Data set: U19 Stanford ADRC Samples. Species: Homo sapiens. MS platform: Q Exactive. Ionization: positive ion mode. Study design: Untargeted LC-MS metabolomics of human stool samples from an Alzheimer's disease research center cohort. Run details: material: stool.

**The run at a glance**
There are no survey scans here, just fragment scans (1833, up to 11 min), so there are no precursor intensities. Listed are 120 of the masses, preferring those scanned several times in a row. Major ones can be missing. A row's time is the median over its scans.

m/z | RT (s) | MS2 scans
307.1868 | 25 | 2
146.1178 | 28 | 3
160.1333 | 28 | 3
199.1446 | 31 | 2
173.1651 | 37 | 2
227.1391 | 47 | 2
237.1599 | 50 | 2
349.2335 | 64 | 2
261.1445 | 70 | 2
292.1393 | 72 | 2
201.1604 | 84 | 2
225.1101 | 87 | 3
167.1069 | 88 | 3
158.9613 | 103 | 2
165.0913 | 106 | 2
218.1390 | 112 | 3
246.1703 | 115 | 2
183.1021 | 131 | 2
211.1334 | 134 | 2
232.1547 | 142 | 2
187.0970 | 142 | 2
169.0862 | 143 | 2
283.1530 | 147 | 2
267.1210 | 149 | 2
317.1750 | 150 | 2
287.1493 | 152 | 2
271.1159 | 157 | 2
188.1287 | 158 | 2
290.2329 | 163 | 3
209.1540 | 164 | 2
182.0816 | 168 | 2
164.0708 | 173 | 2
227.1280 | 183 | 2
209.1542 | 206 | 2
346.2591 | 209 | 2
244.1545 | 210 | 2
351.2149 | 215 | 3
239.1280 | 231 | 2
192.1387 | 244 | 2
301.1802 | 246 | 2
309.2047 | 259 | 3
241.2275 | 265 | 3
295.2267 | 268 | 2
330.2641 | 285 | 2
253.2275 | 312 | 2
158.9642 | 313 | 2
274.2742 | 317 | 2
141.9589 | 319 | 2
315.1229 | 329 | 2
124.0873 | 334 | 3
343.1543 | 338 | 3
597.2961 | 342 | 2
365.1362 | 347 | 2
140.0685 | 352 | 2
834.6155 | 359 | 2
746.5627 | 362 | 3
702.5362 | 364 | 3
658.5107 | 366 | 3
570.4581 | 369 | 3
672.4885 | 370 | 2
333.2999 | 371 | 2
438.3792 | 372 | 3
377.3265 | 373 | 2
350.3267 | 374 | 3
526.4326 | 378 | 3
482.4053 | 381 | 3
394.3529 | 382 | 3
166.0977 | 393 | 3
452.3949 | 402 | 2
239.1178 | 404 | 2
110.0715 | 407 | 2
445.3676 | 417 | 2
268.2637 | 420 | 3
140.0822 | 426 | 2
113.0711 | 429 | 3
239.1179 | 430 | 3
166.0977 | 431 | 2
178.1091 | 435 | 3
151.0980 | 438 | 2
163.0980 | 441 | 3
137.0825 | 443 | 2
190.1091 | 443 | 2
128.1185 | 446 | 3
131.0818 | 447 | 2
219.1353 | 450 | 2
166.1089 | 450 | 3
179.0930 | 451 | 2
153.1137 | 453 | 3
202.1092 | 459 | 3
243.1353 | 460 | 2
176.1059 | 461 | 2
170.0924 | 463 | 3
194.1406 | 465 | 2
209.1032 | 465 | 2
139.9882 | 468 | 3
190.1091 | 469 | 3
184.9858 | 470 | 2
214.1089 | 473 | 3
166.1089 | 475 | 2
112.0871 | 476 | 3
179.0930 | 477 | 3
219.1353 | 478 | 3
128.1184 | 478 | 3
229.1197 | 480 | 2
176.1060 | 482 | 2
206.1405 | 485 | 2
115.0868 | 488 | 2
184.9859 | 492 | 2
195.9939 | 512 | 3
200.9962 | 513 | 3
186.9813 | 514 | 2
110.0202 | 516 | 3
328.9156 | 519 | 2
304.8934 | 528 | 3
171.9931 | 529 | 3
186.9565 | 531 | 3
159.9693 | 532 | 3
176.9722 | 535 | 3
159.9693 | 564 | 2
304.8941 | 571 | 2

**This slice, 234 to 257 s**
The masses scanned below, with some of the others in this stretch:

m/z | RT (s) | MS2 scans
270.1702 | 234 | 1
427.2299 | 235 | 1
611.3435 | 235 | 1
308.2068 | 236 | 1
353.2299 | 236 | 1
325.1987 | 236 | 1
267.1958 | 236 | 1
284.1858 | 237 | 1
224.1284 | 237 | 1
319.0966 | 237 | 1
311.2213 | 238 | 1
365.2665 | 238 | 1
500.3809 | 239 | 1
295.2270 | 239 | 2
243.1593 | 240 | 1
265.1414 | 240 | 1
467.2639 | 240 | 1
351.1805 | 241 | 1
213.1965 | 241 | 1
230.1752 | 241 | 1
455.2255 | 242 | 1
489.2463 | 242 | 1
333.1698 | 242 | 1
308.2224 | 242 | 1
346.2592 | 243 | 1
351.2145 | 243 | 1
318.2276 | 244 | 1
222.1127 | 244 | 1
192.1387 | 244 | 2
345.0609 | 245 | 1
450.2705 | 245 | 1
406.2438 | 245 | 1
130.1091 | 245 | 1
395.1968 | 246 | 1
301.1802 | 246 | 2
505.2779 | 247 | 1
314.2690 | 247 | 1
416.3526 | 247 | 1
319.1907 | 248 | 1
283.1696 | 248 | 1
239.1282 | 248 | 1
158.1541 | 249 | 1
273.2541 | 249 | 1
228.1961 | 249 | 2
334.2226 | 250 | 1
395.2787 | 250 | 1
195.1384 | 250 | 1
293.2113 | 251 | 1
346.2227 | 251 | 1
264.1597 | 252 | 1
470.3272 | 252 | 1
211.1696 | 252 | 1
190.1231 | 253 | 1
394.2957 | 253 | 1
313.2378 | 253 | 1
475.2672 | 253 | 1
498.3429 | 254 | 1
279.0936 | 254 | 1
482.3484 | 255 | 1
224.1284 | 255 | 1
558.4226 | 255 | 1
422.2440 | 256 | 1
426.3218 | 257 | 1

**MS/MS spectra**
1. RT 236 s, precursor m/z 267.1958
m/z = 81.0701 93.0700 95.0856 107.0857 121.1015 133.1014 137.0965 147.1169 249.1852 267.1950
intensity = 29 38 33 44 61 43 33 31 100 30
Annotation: Assigned ions: 249.1852 C16H25O2+, 121.1015 C9H13+. The ion is C16H27O3+. Confidence 1.00.

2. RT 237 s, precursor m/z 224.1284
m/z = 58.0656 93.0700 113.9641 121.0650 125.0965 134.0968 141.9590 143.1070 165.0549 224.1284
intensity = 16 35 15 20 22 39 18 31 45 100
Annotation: Peaks explained: 165.0549 C9H9O3+, 134.0968 C9H12N+, 93.0700 C7H9+. The ion is C12H18NO3+. Confidence 0.91.

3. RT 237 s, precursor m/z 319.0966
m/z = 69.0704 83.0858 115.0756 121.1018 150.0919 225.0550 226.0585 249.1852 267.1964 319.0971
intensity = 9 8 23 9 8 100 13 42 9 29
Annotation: C20H15O4+; most likely C20H14O4 as [M+H]+. No structure assigned. Confidence 0.87.
Ranked candidates for C20H14O4 [M+H]+: 0.34 Phenolphthalein, O=C1OC(c2ccc(O)cc2)(c2ccc(O)cc2)c2ccccc21; 0.10 Diphenyl-phthalate, O=C(Oc1ccccc1)c1ccccc1C(=O)Oc1ccccc1; 0.56 other

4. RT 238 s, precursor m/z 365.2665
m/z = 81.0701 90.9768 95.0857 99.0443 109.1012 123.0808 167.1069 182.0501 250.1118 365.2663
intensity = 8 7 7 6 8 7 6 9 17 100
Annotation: Small ions: 123.0808 C8H11O+, 109.1012 C8H13+, 99.0443 C5H7O2+, 95.0857 C7H11+, 81.0701 C6H9+.

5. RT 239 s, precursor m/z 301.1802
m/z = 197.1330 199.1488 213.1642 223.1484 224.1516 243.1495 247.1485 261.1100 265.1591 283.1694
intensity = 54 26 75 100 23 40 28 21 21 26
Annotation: Assigned product ions: 223.1484 C17H19+, 213.1642 C16H21+. The ion is C19H25O3+. Confidence 0.99.

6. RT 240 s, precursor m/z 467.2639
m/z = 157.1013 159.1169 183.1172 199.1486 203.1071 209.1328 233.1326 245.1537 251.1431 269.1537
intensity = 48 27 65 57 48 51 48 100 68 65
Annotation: Fragments: 251.1431 C18H19O+, 245.1537 C16H21O2+, 183.1172 C14H15+. C25H39O8+; most likely C25H38O8 as [M+H]+. No structure assigned. Confidence 0.96.

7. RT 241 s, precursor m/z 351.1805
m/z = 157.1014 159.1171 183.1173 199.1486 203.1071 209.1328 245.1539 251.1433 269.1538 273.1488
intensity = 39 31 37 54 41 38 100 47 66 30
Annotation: Peaks explained: 269.1538 C18H21O2+, 251.1433 C18H19O+, 245.1539 C16H21O2+, 203.1071 C13H15O2+, 199.1486 C15H19+, 157.1014 C12H13+. C19H27O6+; most likely C19H26O6 as [M+H]+. No structure assigned. Confidence 0.80.

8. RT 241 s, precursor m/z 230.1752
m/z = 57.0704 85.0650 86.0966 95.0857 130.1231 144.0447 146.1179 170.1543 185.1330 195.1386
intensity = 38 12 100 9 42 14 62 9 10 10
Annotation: Fragments: 146.1179 C7H16NO2+, 130.1231 C7H16NO+, 86.0966 C5H12N+, 57.0704 C4H9+. The ion is C12H24NO3+. Confidence 1.00.

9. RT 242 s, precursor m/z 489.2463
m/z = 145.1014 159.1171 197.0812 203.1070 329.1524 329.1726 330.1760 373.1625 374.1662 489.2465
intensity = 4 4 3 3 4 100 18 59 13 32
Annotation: Elutes with scan 6, and the two masses fit one molecule, C25H38O8, as [M+H]+ there and [M+Na]+ here. That would make the ion C25H38NaO8+.
Ranked candidates for C25H38O8 [M+Na]+: 0.24 CCC(C)(C)C(=O)OC1CC(C(=O)O)C=C2C=CC(C)C(CCC(O)CC(O)CC(=O)O)C21; 0.76 other

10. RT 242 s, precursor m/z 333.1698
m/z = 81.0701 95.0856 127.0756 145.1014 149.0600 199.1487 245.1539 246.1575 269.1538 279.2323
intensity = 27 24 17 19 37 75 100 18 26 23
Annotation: Comes out with scan 7, and the two masses fit one molecule, C19H26O6, as [M+H]+ there and [M+H-H2O]+ here. The ion is then C19H25O5+.

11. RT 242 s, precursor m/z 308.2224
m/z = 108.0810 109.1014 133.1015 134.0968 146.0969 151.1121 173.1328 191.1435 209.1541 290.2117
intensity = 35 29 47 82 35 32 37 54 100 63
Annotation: Fragments: 290.2117 C18H28NO2+, 209.1541 C13H21O2+, 134.0968 C9H12N+. The ion is C18H30NO3+. Confidence 0.98.

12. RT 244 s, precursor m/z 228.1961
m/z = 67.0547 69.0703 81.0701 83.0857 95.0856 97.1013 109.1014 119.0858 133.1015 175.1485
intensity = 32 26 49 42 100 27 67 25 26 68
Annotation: Fragments: 175.1485 C13H19+, 109.1014 C8H13+, 95.0856 C7H11+, 83.0857 C6H11+, 81.0701 C6H9+, 67.0547 C5H7+. The ion is C13H26NO2+. Confidence 1.00. Class: Fatty Acyls.

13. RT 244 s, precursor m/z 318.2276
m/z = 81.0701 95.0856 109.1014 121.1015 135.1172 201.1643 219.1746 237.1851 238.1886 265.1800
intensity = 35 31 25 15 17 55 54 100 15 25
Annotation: Fragments: 237.1851 C15H25O2+, 219.1746 C15H23O+, 201.1643 C15H21+, 81.0701 C6H9+. C16H32NO5+; most likely C16H28O5 as [M+NH4]+. No structure assigned. Confidence 0.99.

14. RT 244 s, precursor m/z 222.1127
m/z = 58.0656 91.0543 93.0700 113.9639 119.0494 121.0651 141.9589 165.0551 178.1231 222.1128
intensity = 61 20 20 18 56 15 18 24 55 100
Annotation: Fragment formulas: 119.0494 C8H7O+, 58.0656 C3H8N+. The ion is C12H16NO3+. Confidence 1.00.

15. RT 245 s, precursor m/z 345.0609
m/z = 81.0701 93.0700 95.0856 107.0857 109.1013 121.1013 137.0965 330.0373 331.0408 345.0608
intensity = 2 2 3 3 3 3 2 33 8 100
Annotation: C17H13O8+; most likely C17H12O8 as [M+H]+. No structure assigned. Confidence 0.92.

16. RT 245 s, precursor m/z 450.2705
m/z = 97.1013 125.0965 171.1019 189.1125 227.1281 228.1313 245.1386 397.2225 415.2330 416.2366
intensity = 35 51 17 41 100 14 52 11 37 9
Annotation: Assigned ions: 415.2330 C21H35O8+, 245.1386 C12H21O5+, 227.1281 C12H19O4+, 189.1125 C9H17O4+, 125.0965 C8H13O+, 97.1013 C7H13+. Best ion formula, uncertain: C21H40NO9+.

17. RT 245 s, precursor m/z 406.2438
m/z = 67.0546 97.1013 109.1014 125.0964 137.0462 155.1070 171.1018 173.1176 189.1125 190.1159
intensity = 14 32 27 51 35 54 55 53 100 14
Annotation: Peaks explained: 189.1125 C9H17O4+, 171.1018 C9H15O3+. C19H36NO8+; most likely C19H32O8 as [M+NH4]+. No structure assigned. Confidence 0.95.
Ranked candidates for C19H32O8 [M+NH4]+: 0.20 9-(8-carboxyoctanoyloxymethoxy)-9-oxononanoic acid, O=C(O)CCCCCCCC(=O)OCOC(=O)CCCCCCCC(=O)O; 0.03 O=C(O)CCCCCCCC(=O)OC(CCCCCCCC(=O)O)C(=O)O (in silico); 0.77 other

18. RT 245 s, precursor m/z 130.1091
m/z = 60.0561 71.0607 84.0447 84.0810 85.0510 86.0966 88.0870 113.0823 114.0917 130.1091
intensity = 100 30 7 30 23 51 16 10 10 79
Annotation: Assigned ions: 113.0823 C4H9N4+, 88.0870 C3H10N3+, 71.0607 C3H7N2+. C4H12N5+; most likely C4H11N5 as [M+H]+. No structure assigned. Confidence 0.97.

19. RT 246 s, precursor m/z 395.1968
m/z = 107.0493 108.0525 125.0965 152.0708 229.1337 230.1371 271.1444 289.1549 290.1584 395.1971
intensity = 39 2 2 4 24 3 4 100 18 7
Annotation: Peaks explained: 289.1549 C16H21N2O3+, 271.1444 C16H19N2O2+, 229.1337 C14H17N2O+, 107.0493 C7H7O+. C23H27N2O4+; most likely C23H26N2O4 as [M+H]+. No structure assigned. Confidence 0.98.

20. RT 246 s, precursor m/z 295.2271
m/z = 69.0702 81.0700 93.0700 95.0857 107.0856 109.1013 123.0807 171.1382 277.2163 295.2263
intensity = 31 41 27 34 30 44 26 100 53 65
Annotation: Fragment formulas: 277.2163 C18H29O2+, 171.1382 C10H19O2+, 109.1013 C8H13+, 95.0857 C7H11+, 81.0700 C6H9+, 69.0702 C5H9+. The ion is C18H31O3+. Confidence 1.00.

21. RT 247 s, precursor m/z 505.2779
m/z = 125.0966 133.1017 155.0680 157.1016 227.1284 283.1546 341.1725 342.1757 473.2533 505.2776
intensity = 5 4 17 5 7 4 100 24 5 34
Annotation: Assigned product ions: 341.1725 C19H26NaO4+, 227.1284 C12H19O4+, 155.0680 C6H12NaO3+. Best ion formula, uncertain: C26H42NaO8+. Confidence 0.51.

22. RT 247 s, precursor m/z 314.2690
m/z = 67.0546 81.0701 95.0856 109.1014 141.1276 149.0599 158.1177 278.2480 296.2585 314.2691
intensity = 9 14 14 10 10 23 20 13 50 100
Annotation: Assigned product ions: 296.2585 C18H34NO2+, 158.1177 C8H16NO2+, 81.0701 C6H9+. The ion is C18H36NO3+. Confidence 1.00.

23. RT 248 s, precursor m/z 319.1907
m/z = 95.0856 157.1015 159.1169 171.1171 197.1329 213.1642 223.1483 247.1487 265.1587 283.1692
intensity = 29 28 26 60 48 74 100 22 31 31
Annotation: Fragments: 283.1692 C19H23O2+, 265.1587 C19H21O+, 223.1483 C17H19+, 213.1642 C16H21+, 197.1329 C15H17+, 171.1171 C13H15+. The ion is C19H27O4+. Confidence 1.00.

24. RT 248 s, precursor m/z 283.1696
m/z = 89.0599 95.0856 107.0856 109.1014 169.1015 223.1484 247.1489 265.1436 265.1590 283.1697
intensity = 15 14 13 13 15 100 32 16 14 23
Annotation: Assigned ions: 265.1590 C19H21O+, 247.1489 C19H19+, 223.1484 C17H19+, 169.1015 C13H13+. The ion is C19H23O2+. Confidence 0.97.

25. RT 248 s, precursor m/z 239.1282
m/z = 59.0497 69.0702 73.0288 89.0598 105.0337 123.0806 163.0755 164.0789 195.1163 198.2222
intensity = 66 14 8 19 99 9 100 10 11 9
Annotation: Assigned product ions: 163.0755 C10H11O2+, 123.0806 C8H11O+, 105.0337 C7H5O+, 89.0598 C4H9O2+, 69.0702 C5H9+, 59.0497 C3H7O+. C13H19O4+; most likely C13H18O4 as [M+H]+. No structure assigned. Confidence 0.93.
Ranked candidates for C13H18O4 [M+H]+: 0.14 2-[2-(2-methoxyethoxy)ethoxy]-1-phenylethanone, COCCOCCOCC(=O)c1ccccc1; 0.09 1-(2-hydroxypropoxy)propan-2-yl benzoate, CC(O)COCC(C)OC(=O)c1ccccc1; 0.77 other

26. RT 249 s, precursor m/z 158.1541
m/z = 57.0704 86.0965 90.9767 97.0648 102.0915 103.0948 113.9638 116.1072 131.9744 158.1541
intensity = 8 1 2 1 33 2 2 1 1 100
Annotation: Fragment formulas: 102.0915 C5H12NO+, 57.0704 C4H9+. C9H20NO+; most likely C9H19NO as [M+H]+. No structure assigned. Confidence 0.96.

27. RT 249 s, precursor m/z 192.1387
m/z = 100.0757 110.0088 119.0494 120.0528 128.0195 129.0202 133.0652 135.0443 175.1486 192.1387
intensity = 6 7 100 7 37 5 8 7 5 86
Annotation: Assigned product ions: 133.0652 C9H9O+, 119.0494 C8H7O+, 100.0757 C5H10NO+. The ion is C12H18NO+. Confidence 1.00.

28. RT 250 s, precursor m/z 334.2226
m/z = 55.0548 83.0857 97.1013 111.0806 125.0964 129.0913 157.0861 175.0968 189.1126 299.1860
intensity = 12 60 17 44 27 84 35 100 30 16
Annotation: Fragment formulas: 175.0968 C8H15O4+, 129.0913 C7H13O2+. C16H32NO6+; most likely C16H28O6 as [M+NH4]+. No structure assigned. Confidence 0.98.

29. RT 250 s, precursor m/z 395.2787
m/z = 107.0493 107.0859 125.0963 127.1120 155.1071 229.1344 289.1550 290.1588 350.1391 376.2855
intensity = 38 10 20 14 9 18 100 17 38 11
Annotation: Fragments: 127.1120 C8H15O+, 125.0963 C8H13O+, 107.0859 C8H11+, 107.0493 C7H7O+. Best ion formula, uncertain: C23H39O5+. Much of the strong signal is not assigned to this ion.

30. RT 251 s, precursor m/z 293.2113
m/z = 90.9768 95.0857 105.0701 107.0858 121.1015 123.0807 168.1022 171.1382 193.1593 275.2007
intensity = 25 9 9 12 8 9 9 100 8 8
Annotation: Fragments: 193.1593 C13H21O+, 171.1382 C10H19O2+, 123.0807 C8H11O+, 107.0858 C8H11+, 105.0701 C8H9+, 95.0857 C7H11+. The ion is C18H29O3+. Confidence 0.99.

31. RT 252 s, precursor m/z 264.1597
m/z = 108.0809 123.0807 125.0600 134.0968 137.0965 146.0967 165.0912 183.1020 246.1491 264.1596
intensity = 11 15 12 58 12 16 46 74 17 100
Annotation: Peaks explained: 183.1020 C10H15O3+, 165.0912 C10H13O2+, 134.0968 C9H12N+. The ion is C15H22NO3+. Confidence 0.99.

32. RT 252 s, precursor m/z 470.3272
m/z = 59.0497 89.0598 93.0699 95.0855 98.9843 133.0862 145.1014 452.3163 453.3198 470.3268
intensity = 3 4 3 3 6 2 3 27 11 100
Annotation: Peaks explained: 452.3163 C29H42NO3+, 145.1014 C11H13+, 95.0855 C7H11+, 93.0699 C7H9+, 59.0497 C3H7O+. The ion is C29H44NO4+. Confidence 0.92.

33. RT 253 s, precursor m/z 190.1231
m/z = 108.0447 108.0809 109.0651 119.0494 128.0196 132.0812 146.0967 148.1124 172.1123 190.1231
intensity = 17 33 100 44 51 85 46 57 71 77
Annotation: Fragments: 172.1123 C12H14N+, 132.0812 C9H10N+, 109.0651 C7H9O+. C12H16NO+; most likely C12H15NO as [M+H]+. No structure assigned. Confidence 0.88.

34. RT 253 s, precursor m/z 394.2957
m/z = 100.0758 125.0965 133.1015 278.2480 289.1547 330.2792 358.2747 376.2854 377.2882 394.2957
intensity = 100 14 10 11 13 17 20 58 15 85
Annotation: Assigned product ions: 376.2854 C23H38NO3+, 100.0758 C5H10NO+. The ion is C23H40NO4+. Confidence 0.97.

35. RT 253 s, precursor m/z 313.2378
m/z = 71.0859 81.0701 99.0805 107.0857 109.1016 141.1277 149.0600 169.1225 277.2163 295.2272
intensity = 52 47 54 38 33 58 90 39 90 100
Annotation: Assigned ions: 295.2272 C18H31O3+, 277.2163 C18H29O2+, 149.0600 C9H9O2+, 141.1277 C9H17O+, 99.0805 C6H11O+, 71.0859 C5H11+. C18H33O4+; most likely C18H32O4 as [M+H]+. No structure assigned. Confidence 0.79.

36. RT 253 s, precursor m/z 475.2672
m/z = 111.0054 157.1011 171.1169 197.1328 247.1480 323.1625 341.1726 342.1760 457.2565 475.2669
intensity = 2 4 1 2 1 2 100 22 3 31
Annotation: C25H40NaO7+; most likely C25H40O7 as [M+Na]+. No structure assigned. Confidence 0.77.
Ranked candidates for C25H40O7 [M+Na]+: 0.30 CCC(C)(C)C(=O)OC1CC(CO)C=C2C=CC(C)C(CCC(O)CC(O)CC(=O)O)C21; 0.22 CCC(C)(C)C(=O)OC1CC(C)C(O)C2=CC(O)C(C)C(CCC3CC(O)CC(=O)O3)C21; 0.48 other

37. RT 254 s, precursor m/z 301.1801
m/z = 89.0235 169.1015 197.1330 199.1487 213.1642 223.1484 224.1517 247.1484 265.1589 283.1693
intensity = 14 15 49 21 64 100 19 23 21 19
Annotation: Fragments: 247.1484 C19H19+, 223.1484 C17H19+, 213.1642 C16H21+, 197.1330 C15H17+. The ion is C19H25O3+. Confidence 1.00.

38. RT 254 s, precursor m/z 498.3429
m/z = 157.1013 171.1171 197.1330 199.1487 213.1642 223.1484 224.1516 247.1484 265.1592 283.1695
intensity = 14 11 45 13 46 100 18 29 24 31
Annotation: Fragment formulas: 223.1484 C17H19+, 213.1642 C16H21+, 197.1330 C15H17+. C27H48NO7+; most likely C27H44O7 as [M+NH4]+. No structure assigned. Confidence 0.92.

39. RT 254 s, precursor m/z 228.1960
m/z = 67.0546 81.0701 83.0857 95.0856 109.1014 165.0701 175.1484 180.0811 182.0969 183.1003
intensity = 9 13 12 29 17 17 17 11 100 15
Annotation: The ion is C13H26NO2+. Much of the strong signal is not assigned to this ion.

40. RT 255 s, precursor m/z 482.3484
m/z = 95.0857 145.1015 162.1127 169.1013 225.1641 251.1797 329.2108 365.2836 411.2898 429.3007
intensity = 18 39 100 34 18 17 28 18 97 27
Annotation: Assigned ions: 429.3007 C27H41O4+, 411.2898 C27H39O3+, 169.1013 C13H13+, 162.1127 C7H16NO3+, 145.1015 C11H13+, 95.0857 C7H11+. The ion is C27H48NO6+. Confidence 0.95. Class: Steroids and steroid derivatives.

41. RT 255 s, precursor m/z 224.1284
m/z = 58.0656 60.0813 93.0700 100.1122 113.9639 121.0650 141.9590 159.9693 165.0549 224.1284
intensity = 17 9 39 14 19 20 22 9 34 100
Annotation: Fragments: 165.0549 C9H9O3+, 121.0650 C8H9O+, 93.0700 C7H9+, 58.0656 C3H8N+. The ion is C12H18NO3+. Confidence 1.00.

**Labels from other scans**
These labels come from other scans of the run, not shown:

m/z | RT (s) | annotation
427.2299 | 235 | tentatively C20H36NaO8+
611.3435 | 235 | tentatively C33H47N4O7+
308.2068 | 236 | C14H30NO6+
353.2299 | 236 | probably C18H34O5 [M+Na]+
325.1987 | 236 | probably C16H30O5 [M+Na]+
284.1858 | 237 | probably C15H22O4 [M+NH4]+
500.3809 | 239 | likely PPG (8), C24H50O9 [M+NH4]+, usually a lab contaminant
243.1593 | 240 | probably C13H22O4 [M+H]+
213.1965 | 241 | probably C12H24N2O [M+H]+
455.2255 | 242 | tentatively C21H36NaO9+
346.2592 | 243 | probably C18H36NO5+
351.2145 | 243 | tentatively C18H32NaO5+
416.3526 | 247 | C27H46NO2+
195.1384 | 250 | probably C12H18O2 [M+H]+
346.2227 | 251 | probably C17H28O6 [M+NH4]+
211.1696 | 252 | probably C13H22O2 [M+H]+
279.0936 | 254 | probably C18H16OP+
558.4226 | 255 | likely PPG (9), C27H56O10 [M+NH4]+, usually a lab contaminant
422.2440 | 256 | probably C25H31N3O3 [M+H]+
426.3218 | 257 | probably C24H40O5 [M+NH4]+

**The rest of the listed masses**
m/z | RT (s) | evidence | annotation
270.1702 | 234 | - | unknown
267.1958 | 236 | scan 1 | C16H27O3+
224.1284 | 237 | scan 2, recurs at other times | C12H18NO3+ (perhaps background, or a peak's tail)
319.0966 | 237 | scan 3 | probably C20H14O4 [M+H]+
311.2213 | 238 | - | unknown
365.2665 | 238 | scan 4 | unknown
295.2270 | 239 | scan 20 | C18H31O3+
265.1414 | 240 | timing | probably [M+Na]+ of the molecule that gives 243.1593 (C13H22O4)
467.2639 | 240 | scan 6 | probably C25H38O8 [M+H]+
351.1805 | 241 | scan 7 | probably C19H26O6 [M+H]+
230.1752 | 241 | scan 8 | C12H24NO3+
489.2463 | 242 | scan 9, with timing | probably [M+Na]+ of the molecule that gives 467.2639 (C25H38O8)
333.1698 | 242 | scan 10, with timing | probably [M+H-H2O]+ of the molecule that gives 351.1805 (C19H26O6)
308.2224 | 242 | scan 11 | C18H30NO3+
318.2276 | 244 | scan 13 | probably C16H28O5 [M+NH4]+
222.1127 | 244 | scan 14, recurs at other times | C12H16NO3+ (perhaps background, or a peak's tail)
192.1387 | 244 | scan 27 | C12H18NO+
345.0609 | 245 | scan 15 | probably C17H12O8 [M+H]+
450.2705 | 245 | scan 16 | tentatively C21H40NO9+
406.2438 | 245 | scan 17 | probably C19H32O8 [M+NH4]+
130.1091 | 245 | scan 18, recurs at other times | probably C4H11N5 [M+H]+ (perhaps background, or a peak's tail)
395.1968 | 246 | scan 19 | probably C23H26N2O4 [M+H]+
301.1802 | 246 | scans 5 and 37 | C19H25O3+
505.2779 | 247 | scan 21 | tentatively C26H42NaO8+
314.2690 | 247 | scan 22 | C18H36NO3+
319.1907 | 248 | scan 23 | C19H27O4+
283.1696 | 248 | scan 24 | C19H23O2+
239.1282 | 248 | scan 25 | probably C13H18O4 [M+H]+
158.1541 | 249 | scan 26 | probably C9H19NO [M+H]+
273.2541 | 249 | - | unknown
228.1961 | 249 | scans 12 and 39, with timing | probably [M+NH4]+ of the molecule that gives 211.1696 (C13H22O2)
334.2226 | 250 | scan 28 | probably C16H28O6 [M+NH4]+
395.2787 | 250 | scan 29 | tentatively C23H39O5+ (the spectrum may be mixed)
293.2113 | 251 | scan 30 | C18H29O3+
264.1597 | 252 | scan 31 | C15H22NO3+
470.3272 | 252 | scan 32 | C29H44NO4+
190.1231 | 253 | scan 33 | probably C12H15NO [M+H]+
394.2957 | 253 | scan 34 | C23H40NO4+
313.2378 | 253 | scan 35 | probably C18H32O4 [M+H]+
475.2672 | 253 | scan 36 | probably C25H40O7 [M+Na]+
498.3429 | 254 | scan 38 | probably C27H44O7 [M+NH4]+
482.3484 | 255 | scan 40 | C27H48NO6+
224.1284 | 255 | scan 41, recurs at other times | C12H18NO3+ (perhaps background, or a peak's tail)

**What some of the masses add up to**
- At 240 s, 2 masses probably come from one molecule, C13H22O4: 243.1593 [M+H]+ and 265.1414 [M+Na]+.
- At 240 s, 2 masses probably come from one molecule, C25H38O8: 467.2639 [M+H]+ and 489.2463 [M+Na]+.
- At 241 s, 2 masses probably come from one molecule, C19H26O6: 351.1805 [M+H]+ and 333.1698 [M+H-H2O]+.
- At 252 s, 2 masses probably come from one molecule, C13H22O2: 211.1696 [M+H]+ and 228.1961 [M+NH4]+.